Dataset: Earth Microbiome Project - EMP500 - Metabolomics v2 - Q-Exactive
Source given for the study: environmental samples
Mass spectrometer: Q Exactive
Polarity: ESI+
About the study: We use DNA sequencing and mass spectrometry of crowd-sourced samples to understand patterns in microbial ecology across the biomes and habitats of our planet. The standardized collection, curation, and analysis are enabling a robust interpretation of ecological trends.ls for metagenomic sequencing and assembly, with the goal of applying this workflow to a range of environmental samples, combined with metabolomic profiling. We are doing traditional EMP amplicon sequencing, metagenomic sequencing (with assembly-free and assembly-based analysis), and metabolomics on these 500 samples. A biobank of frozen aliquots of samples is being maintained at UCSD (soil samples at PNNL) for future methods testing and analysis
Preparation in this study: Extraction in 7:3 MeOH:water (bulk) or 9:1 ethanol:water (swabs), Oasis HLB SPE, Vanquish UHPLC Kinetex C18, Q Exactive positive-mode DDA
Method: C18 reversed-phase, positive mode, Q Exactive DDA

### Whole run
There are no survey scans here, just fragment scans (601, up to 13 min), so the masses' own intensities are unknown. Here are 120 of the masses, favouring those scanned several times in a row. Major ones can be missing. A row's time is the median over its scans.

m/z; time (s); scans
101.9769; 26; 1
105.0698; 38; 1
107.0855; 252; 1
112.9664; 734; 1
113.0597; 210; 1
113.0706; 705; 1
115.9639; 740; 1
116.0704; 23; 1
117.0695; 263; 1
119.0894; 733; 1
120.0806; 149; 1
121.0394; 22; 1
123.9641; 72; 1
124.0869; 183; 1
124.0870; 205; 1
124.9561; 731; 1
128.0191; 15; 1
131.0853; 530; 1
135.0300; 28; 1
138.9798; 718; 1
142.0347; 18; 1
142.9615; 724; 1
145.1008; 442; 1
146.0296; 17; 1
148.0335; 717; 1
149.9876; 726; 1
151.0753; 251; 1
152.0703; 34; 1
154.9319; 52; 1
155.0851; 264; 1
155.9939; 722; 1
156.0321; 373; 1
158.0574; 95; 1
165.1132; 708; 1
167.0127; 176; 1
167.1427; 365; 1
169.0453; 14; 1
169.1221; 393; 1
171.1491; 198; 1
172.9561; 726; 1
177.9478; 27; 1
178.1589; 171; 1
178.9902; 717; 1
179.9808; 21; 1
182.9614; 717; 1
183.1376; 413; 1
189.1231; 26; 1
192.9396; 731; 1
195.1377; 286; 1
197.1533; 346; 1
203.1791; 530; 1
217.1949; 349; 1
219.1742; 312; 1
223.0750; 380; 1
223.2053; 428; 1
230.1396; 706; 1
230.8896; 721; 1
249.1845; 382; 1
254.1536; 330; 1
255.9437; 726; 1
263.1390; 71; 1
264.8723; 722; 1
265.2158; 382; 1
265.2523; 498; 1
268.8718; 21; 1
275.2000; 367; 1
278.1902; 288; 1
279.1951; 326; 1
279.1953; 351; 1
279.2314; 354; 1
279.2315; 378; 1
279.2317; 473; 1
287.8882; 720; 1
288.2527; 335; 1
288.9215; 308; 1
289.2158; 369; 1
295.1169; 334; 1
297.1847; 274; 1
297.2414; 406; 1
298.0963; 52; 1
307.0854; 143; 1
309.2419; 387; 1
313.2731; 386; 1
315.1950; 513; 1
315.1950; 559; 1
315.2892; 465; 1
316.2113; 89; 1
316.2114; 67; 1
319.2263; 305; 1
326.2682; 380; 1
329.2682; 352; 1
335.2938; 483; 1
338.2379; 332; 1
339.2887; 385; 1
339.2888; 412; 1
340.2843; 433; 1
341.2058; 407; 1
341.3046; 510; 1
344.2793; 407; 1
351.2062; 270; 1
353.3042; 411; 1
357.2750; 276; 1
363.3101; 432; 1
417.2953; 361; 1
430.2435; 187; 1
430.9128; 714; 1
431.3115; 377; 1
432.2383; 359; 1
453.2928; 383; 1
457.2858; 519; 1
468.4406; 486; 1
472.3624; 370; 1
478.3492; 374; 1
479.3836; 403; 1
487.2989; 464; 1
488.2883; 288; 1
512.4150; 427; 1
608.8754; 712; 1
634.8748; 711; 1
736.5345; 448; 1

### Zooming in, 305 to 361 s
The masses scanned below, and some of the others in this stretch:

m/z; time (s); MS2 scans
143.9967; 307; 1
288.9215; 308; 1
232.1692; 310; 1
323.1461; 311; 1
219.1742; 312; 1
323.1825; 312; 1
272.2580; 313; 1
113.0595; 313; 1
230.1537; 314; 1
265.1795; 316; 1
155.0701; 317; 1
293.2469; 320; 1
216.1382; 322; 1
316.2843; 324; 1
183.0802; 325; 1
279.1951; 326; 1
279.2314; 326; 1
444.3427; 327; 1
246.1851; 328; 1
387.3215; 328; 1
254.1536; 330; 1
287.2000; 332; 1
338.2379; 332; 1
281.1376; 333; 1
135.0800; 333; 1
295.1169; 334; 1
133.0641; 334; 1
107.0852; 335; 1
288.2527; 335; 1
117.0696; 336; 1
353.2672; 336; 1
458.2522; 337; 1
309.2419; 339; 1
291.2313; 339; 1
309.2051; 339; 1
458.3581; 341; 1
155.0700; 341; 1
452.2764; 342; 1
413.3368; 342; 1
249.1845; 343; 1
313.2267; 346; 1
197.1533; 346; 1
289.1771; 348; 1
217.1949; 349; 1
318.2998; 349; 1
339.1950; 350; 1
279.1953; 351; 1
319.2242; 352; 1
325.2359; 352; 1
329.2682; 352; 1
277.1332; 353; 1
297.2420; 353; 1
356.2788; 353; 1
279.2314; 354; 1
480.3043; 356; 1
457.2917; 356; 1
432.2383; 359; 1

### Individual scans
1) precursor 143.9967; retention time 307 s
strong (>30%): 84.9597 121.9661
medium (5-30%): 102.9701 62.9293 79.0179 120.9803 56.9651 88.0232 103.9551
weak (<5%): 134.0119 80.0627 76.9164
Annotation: Likely inorganic or metal-containing ion. Estimated probability 0.80.

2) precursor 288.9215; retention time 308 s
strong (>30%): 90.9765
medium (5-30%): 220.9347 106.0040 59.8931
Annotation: Likely inorganic or metal-containing ion. Estimated probability 0.65.

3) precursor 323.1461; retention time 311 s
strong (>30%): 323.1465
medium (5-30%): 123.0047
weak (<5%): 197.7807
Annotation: Best ion formula, uncertain: C15H24NaO6+. This scan alone may not settle the call. Estimated probability 0.83.
Candidates for C15H24O6 [M+Na]+, with the chance of each: 2-[2-(2-prop-2-enoyloxypropoxy)propoxy]propyl prop-2-enoate, C=CC(=O)OCC(C)OCC(C)OCC(C)OC(=O)C=C, p=14%; not listed, p=86%
Peak formulas, by exact mass: m/z 323.1465 precursor; m/z 123.0047 C4H4NaO3+

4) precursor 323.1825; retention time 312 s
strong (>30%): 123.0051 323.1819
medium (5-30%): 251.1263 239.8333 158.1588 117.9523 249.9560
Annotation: Best ion formula, uncertain: C16H28NaO5+. Estimated probability 0.71.
Peak formulas, by exact mass: m/z 323.1819 precursor; m/z 123.0051 C4H4NaO3+

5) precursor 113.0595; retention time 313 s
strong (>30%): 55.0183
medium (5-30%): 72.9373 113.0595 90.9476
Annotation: Ion formula C6H9O2+; adduct and structure open. This scan alone may not settle the call. Estimated probability 0.97.
Candidates for C6H10O3 [M+H-H2O]+, with the chance of each: 2-hydroxypropyl prop-2-enoate, C=CC(=O)OCC(C)O, p=8%; 3-hydroxypropyl prop-2-enoate, C=CC(=O)OCCCO, p=3%; not listed, p=89%
Peak formulas, by exact mass: m/z 113.0595 precursor; m/z 55.0183 C3H3O+

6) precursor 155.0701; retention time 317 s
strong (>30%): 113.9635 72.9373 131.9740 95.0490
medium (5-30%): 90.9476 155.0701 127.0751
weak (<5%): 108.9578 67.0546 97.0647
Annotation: Ion formula C8H11O3+; adduct and structure open. Some main peaks are unassigned, so the spectrum may be mixed.

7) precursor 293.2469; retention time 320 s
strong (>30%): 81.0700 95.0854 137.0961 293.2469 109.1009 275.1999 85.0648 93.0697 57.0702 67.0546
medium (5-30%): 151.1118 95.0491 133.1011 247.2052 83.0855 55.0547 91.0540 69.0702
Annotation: A weak lead: FA 18:3 methyl ester, C19H32O2, [M+H]+. Estimated probability 0.56.
Peak formulas, by exact mass: m/z 293.2469 precursor; m/z 247.2052 C17H27O+; m/z 151.1118 C10H15O+; m/z 137.0961 C9H13O+; m/z 133.1011 C10H13+; m/z 109.1009 C8H13+; m/z 95.0854 C7H11+; m/z 95.0491 C6H7O+; m/z 93.0697 C7H9+; m/z 91.0540 C7H7+; m/z 85.0648 C5H9O+; m/z 83.0855 C6H11+; m/z 81.0700 C6H9+; m/z 69.0702 C5H9+; m/z 67.0546 C5H7+; m/z 57.0702 C4H9+; m/z 55.0547 C4H7+

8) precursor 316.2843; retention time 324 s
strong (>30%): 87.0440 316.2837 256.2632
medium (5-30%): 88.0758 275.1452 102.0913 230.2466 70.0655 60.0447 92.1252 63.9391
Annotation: [M+H]+ of C18H37NO3; a weak lead is 2-[dodecyl(2-hydroxyethyl)amino]ethyl acetate, CCCCCCCCCCCCN(CCO)CCOC(C)=O or something close to it. Estimated probability 0.51.
Candidates for C18H37NO3 [M+H]+, with the chance of each: 2-[dodecyl(2-hydroxyethyl)amino]ethyl acetate, CCCCCCCCCCCCN(CCO)CCOC(C)=O, p=35%; not listed, p=65%
Peak formulas, by exact mass: m/z 316.2837 precursor; m/z 256.2632 C16H34NO+; m/z 230.2466 C14H32NO+; m/z 102.0913 C5H12NO+; m/z 88.0758 C4H10NO+; m/z 87.0440 C4H7O2+; m/z 70.0655 C4H8N+; m/z 60.0447 C2H6NO+

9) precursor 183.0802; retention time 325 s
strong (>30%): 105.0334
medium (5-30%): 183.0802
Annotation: Ion formula C13H11O+; adduct and structure open. Estimated probability 1.00. Class: Benzene and substituted derivatives.
Peak formulas, by exact mass: m/z 183.0802 precursor; m/z 105.0334 C7H5O+

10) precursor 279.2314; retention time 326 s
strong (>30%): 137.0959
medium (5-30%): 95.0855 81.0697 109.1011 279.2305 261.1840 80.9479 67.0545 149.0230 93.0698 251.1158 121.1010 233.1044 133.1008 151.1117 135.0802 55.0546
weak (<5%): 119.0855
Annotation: Best ion formula, uncertain: C18H31O2+. Estimated probability 0.75.
Peak formulas, by exact mass: m/z 279.2305 precursor; m/z 151.1117 C10H15O+; m/z 137.0959 C9H13O+; m/z 135.0802 C9H11O+; m/z 133.1008 C10H13+; m/z 121.1010 C9H13+; m/z 119.0855 C9H11+; m/z 109.1011 C8H13+; m/z 95.0855 C7H11+; m/z 93.0698 C7H9+; m/z 81.0697 C6H9+; m/z 67.0545 C5H7+; m/z 55.0546 C4H7+

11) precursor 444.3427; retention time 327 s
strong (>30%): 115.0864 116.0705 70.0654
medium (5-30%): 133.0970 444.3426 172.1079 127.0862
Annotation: Likely formula C23H45N3O5 ([M+H]+, ion C23H46N3O5+). Estimated probability 0.97. Class: Carboxylic acids and derivatives.
Candidates for C23H45N3O5 [M+H]+, with the chance of each: CCCCCCCCCCCCCC(O)CC(=O)NCC(=O)NC(CCCN)C(=O)O (in silico), p=21%; not listed, p=79%
Peak formulas, by exact mass: m/z 444.3426 precursor; m/z 172.1079 C7H14N3O2+; m/z 133.0970 C5H13N2O2+; m/z 127.0862 C6H11N2O+; m/z 116.0705 C5H10NO2+; m/z 115.0864 C5H11N2O+; m/z 70.0654 C4H8N+

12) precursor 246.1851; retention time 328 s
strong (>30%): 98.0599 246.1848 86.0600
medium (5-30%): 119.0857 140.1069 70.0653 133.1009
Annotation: Ion formula C16H24NO+; adduct and structure open. Estimated probability 0.99.
Peak formulas, by exact mass: m/z 246.1848 precursor; m/z 140.1069 C8H14NO+; m/z 133.1009 C10H13+; m/z 119.0857 C9H11+; m/z 98.0599 C5H8NO+; m/z 86.0600 C4H8NO+; m/z 70.0653 C4H8N+

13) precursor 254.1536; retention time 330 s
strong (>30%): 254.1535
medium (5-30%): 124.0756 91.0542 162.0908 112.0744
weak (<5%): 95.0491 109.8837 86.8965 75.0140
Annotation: Ion formula C17H20NO+; adduct and structure open. Estimated probability 0.99.
Candidates for C17H20NO [M]+, with the chance of each: benzyl-dimethyl-phenacylazanium, C[N+](C)(CC(=O)c1ccccc1)Cc1ccccc1, p=12%; not listed, p=88%
Peak formulas, by exact mass: m/z 254.1535 precursor; m/z 162.0908 C10H12NO+; m/z 124.0756 C7H10NO+; m/z 95.0491 C6H7O+; m/z 91.0542 C7H7+

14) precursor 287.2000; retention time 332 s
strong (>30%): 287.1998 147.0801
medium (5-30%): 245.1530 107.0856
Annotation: Likely formula C19H26O2 ([M+H]+, ion C19H27O2+). Estimated probability 0.73.
Candidates for C19H26O2 [M+H]+, with the chance of each: COc1c(C(C)C)ccc2c1CCC1C(=O)CCCC21C, p=26%; C=CC1(C)CC(=O)C2=C(C1)C(=O)CC1C2CCCC1(C)C, p=8%; Cc1cc2c(cc1O)CCC1C2CCC2(C)C(O)CCC12, p=4%; not listed, p=62%
Peak formulas, by exact mass: m/z 287.1998 precursor; m/z 245.1530 C16H21O2+; m/z 147.0801 C10H11O+; m/z 107.0856 C8H11+

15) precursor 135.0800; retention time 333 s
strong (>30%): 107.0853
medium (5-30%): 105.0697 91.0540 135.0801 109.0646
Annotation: Likely formula C9H10O ([M+H]+, ion C9H11O+). Estimated probability 0.88. Class: Benzene and substituted derivatives.
Candidates for C9H10O [M+H]+, with the chance of each: 3,4-Dimethylbenzaldehyde, Cc1ccc(C=O)cc1C, p=15%; 2,4-Dimethylbenzaldehyde, Cc1ccc(C=O)c(C)c1, p=7%; 3,5-Dimethylbenzaldehyde, Cc1cc(C)cc(C=O)c1, p=4%; not listed, p=74%
Peak formulas, by exact mass: m/z 135.0801 precursor; m/z 109.0646 C7H9O+; m/z 107.0853 C8H11+; m/z 105.0697 C8H9+; m/z 91.0540 C7H7+

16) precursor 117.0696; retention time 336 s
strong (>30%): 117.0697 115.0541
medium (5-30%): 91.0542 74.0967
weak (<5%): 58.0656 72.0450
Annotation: Ion formula C9H9+; adduct and structure open.

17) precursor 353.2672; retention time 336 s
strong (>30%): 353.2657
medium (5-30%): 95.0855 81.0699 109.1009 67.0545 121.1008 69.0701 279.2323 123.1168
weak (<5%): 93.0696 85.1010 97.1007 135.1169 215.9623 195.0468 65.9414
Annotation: Candidate ion formulas, none certain: C21H37O4+, score 0.54. The first would be C21H36O4 as [M+H]+. Under C21H37O4+: peaks explained: 279.2323 C18H31O2+, 135.1169 C10H15+, 123.1168 C9H15+, 121.1008 C9H13+, 109.1009 C8H13+, 97.1007 C7H13+, 95.0855 C7H11+, 93.0696 C7H9+, 85.1010 C6H13+, 81.0699 C6H9+, 69.0701 C5H9+, 67.0545 C5H7+. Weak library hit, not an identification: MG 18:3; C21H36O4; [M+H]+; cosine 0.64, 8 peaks.

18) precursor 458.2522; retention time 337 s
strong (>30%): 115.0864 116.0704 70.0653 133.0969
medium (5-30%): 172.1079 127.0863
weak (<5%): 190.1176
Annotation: By mass alone: 172.1079 C7H14N3O2+, 133.0969 C5H13N2O2+, 127.0863 C6H11N2O+, 116.0704 C5H10NO2+, 115.0864 C5H11N2O+, 70.0653 C4H8N+.

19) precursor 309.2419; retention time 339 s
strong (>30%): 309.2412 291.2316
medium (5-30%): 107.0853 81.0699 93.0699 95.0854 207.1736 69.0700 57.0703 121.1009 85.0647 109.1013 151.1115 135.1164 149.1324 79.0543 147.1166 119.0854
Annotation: Level 3: related to the [M+H]+ ion of b-Caryophyllene oxide, C=C1CCC2OC2(C)CCC2C1CC2(C)C, with +C4H8O2 (+88.0524 Da). 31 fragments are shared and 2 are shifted. That gives C19H32O3 ([M+H]+). The formula is firmer than the structure.
Peak formulas, by exact mass: m/z 309.2412 precursor; m/z 291.2316 C19H31O2+; m/z 151.1115 C10H15O+; m/z 149.1324 C11H17+; m/z 147.1166 C11H15+; m/z 135.1164 C10H15+; m/z 121.1009 C9H13+; m/z 119.0854 C9H11+; m/z 109.1013 C8H13+; m/z 107.0853 C8H11+; m/z 95.0854 C7H11+; m/z 93.0699 C7H9+; m/z 85.0647 C5H9O+; m/z 81.0699 C6H9+; m/z 79.0543 C6H7+; m/z 69.0700 C5H9+; m/z 57.0703 C4H9+

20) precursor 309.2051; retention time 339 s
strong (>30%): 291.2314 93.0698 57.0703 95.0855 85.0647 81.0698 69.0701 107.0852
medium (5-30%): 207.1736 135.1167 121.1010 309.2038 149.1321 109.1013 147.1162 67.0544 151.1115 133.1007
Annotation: Best ion formula, uncertain: C18H29O4+. Estimated probability 0.89.
Peak formulas, by exact mass: m/z 309.2038 precursor; m/z 207.1736 C14H23O+; m/z 151.1115 C10H15O+; m/z 149.1321 C11H17+; m/z 147.1162 C11H15+; m/z 135.1167 C10H15+; m/z 133.1007 C10H13+; m/z 121.1010 C9H13+; m/z 109.1013 C8H13+; m/z 107.0852 C8H11+; m/z 95.0855 C7H11+; m/z 93.0698 C7H9+; m/z 85.0647 C5H9O+; m/z 81.0698 C6H9+; m/z 69.0701 C5H9+; m/z 67.0544 C5H7+; m/z 57.0703 C4H9+

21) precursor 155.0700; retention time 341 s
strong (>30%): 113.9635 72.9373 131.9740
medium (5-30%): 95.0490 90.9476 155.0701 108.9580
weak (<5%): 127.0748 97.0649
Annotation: Ion formula C8H11O3+; adduct and structure open. Some main peaks are unassigned, so the spectrum may be mixed.

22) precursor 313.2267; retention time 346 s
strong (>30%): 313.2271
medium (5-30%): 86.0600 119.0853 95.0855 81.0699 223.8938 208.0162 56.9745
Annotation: Likely formula C20H28N2O ([M+H]+, ion C20H29N2O+). This scan alone may not settle the call. Estimated probability 0.71.
Candidates for C20H28N2O [M+H]+, with the chance of each: CCCC12CN3CC(C)(CN(C1)C3c1ccc(CC)cc1)C2=O, p=35%; CCc1ccc(C2N3CC4(CC)CN2CC(CC)(C3)C4=O)cc1, p=6%; not listed, p=59%
Peak formulas, by exact mass: m/z 313.2271 precursor; m/z 119.0853 C9H11+; m/z 95.0855 C7H11+; m/z 86.0600 C4H8NO+; m/z 81.0699 C6H9+

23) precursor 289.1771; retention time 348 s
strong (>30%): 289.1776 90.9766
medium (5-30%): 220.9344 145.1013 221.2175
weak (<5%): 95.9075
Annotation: Best ion formula, uncertain: C16H26NaO3+. Another ion of the same compound would help confirm this.

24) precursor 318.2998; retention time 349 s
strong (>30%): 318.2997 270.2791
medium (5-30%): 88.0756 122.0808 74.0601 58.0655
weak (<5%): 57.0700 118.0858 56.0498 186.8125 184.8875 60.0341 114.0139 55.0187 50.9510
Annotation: [M+H]+ of C18H39NO3; a weak lead is N,N-bis(2-hydroxyethyl)tetradecan-1-amine oxide, CCCCCCCCCCCCCC[N+]([O-])(CCO)CCO or something close to it. Estimated probability 0.67. Class: Organonitrogen compounds.
Peak formulas, by exact mass: m/z 318.2997 precursor; m/z 270.2791 C17H36NO+; m/z 122.0808 C4H12NO3+; m/z 118.0858 C5H12NO2+; m/z 88.0756 C4H10NO+; m/z 74.0601 C3H8NO+; m/z 58.0655 C3H8N+; m/z 57.0700 C4H9+; m/z 56.0498 C3H6N+; m/z 55.0187 C3H3O+

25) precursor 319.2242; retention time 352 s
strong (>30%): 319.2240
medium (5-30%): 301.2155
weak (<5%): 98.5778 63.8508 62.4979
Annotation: Ion formula C18H32NaO3+; adduct and structure open. This scan alone may not settle the call.

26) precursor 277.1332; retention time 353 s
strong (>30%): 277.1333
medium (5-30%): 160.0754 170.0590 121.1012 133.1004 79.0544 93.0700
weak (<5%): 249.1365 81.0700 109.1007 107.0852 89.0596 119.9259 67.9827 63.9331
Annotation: Best ion formula, uncertain: C18H17N2O+. Estimated probability 0.80.
Peak formulas, by exact mass: m/z 277.1333 precursor; m/z 170.0590 C11H8NO+; m/z 160.0754 C10H10NO+; m/z 133.1004 C10H13+; m/z 107.0852 C8H11+; m/z 93.0700 C7H9+; m/z 81.0700 C6H9+; m/z 79.0544 C6H7+

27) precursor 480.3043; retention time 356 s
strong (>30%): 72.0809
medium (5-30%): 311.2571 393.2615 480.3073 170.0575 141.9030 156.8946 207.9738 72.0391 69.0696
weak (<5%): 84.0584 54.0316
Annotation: By mass alone: 72.0809 C4H10N+, 69.0696 C5H9+.

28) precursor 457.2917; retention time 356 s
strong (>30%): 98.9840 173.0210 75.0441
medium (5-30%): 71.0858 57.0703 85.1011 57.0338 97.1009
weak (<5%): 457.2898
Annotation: Probably LPG O-15:0, C21H45O8P, as [M+H]+. Estimated probability 0.75.
Peak formulas, by exact mass: m/z 457.2898 precursor; m/z 173.0210 C3H10O6P+; m/z 98.9840 H4O4P+; m/z 97.1009 C7H13+; m/z 85.1011 C6H13+; m/z 75.0441 C3H7O2+; m/z 71.0858 C5H11+; m/z 57.0703 C4H9+; m/z 57.0338 C3H5O+

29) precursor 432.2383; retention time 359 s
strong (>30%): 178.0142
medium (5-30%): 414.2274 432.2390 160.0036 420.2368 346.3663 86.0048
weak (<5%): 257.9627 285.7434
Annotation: Likely formula C19H39NO6S ([M+Na]+, ion C19H39NNaO6S+). Estimated probability 0.86.
Peak formulas, by exact mass: m/z 432.2390 precursor; m/z 414.2274 C19H37NNaO5S+; m/z 86.0048 C3H4NS+

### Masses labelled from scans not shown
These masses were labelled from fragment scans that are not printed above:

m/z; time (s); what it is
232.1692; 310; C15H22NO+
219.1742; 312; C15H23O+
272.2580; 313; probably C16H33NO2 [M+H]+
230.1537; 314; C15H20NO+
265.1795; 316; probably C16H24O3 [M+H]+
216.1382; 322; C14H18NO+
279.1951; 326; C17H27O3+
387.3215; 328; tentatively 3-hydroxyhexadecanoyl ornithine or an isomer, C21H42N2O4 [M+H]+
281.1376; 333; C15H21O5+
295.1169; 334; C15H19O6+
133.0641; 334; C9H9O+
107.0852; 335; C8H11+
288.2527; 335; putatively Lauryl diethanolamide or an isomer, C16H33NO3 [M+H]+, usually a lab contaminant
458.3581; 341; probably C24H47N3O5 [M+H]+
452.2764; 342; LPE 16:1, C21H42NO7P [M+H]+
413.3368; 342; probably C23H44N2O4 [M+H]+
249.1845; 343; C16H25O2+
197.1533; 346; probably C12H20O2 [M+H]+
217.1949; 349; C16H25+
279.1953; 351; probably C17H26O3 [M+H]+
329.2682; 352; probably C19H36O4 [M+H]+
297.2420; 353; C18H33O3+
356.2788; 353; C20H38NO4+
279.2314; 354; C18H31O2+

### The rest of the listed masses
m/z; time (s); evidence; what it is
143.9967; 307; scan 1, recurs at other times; probably an inorganic or metal-containing ion (perhaps background, or a peak's tail)
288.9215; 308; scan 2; probably an inorganic or metal-containing ion
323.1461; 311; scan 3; tentatively C15H24NaO6+
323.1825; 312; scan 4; tentatively C16H28NaO5+
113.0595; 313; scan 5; probably C6H9O2+
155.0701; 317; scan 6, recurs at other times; probably C8H11O3+ (the spectrum may be mixed) (perhaps background, or a peak's tail)
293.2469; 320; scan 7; tentatively FA 18:3 methyl ester, C19H32O2 [M+H]+
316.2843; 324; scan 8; tentatively 2-[dodecyl(2-hydroxyethyl)amino]ethyl acetate or an isomer, C18H37NO3 [M+H]+, usually a lab contaminant
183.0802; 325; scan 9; C13H11O+
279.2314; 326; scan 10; tentatively C18H31O2+
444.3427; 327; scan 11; probably C23H45N3O5 [M+H]+
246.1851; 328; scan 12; C16H24NO+
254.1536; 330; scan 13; C17H20NO+
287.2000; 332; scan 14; probably C19H26O2 [M+H]+
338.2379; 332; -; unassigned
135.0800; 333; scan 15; probably C9H10O [M+H]+
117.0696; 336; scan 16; probably C9H9+
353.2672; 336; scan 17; unassigned
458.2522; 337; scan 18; unassigned
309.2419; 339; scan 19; probably C19H32O3 [M+H]+
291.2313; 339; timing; probably [M+H-H2O]+ of the molecule that gives 309.2419 (C19H32O3)
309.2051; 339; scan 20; tentatively C18H29O4+
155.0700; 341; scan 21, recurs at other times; probably C8H11O3+ (the spectrum may be mixed) (perhaps background, or a peak's tail)
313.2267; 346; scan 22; probably C20H28N2O [M+H]+
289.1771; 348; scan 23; tentatively C16H26NaO3+
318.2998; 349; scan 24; tentatively N,N-bis(2-hydroxyethyl)tetradecan-1-amine oxide or an isomer, C18H39NO3 [M+H]+, usually a lab contaminant
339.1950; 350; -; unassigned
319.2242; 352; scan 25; probably C18H32NaO3+
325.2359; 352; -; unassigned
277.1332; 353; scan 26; tentatively C18H17N2O+
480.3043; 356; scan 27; unassigned
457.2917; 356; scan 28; likely LPG O-15:0, C21H45O8P [M+H]+
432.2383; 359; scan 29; probably C19H39NO6S [M+Na]+

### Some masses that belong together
- At 339 s, 2 masses probably come from one molecule, C19H32O3: 309.2419 [M+H]+ and 291.2313 [M+H-H2O]+.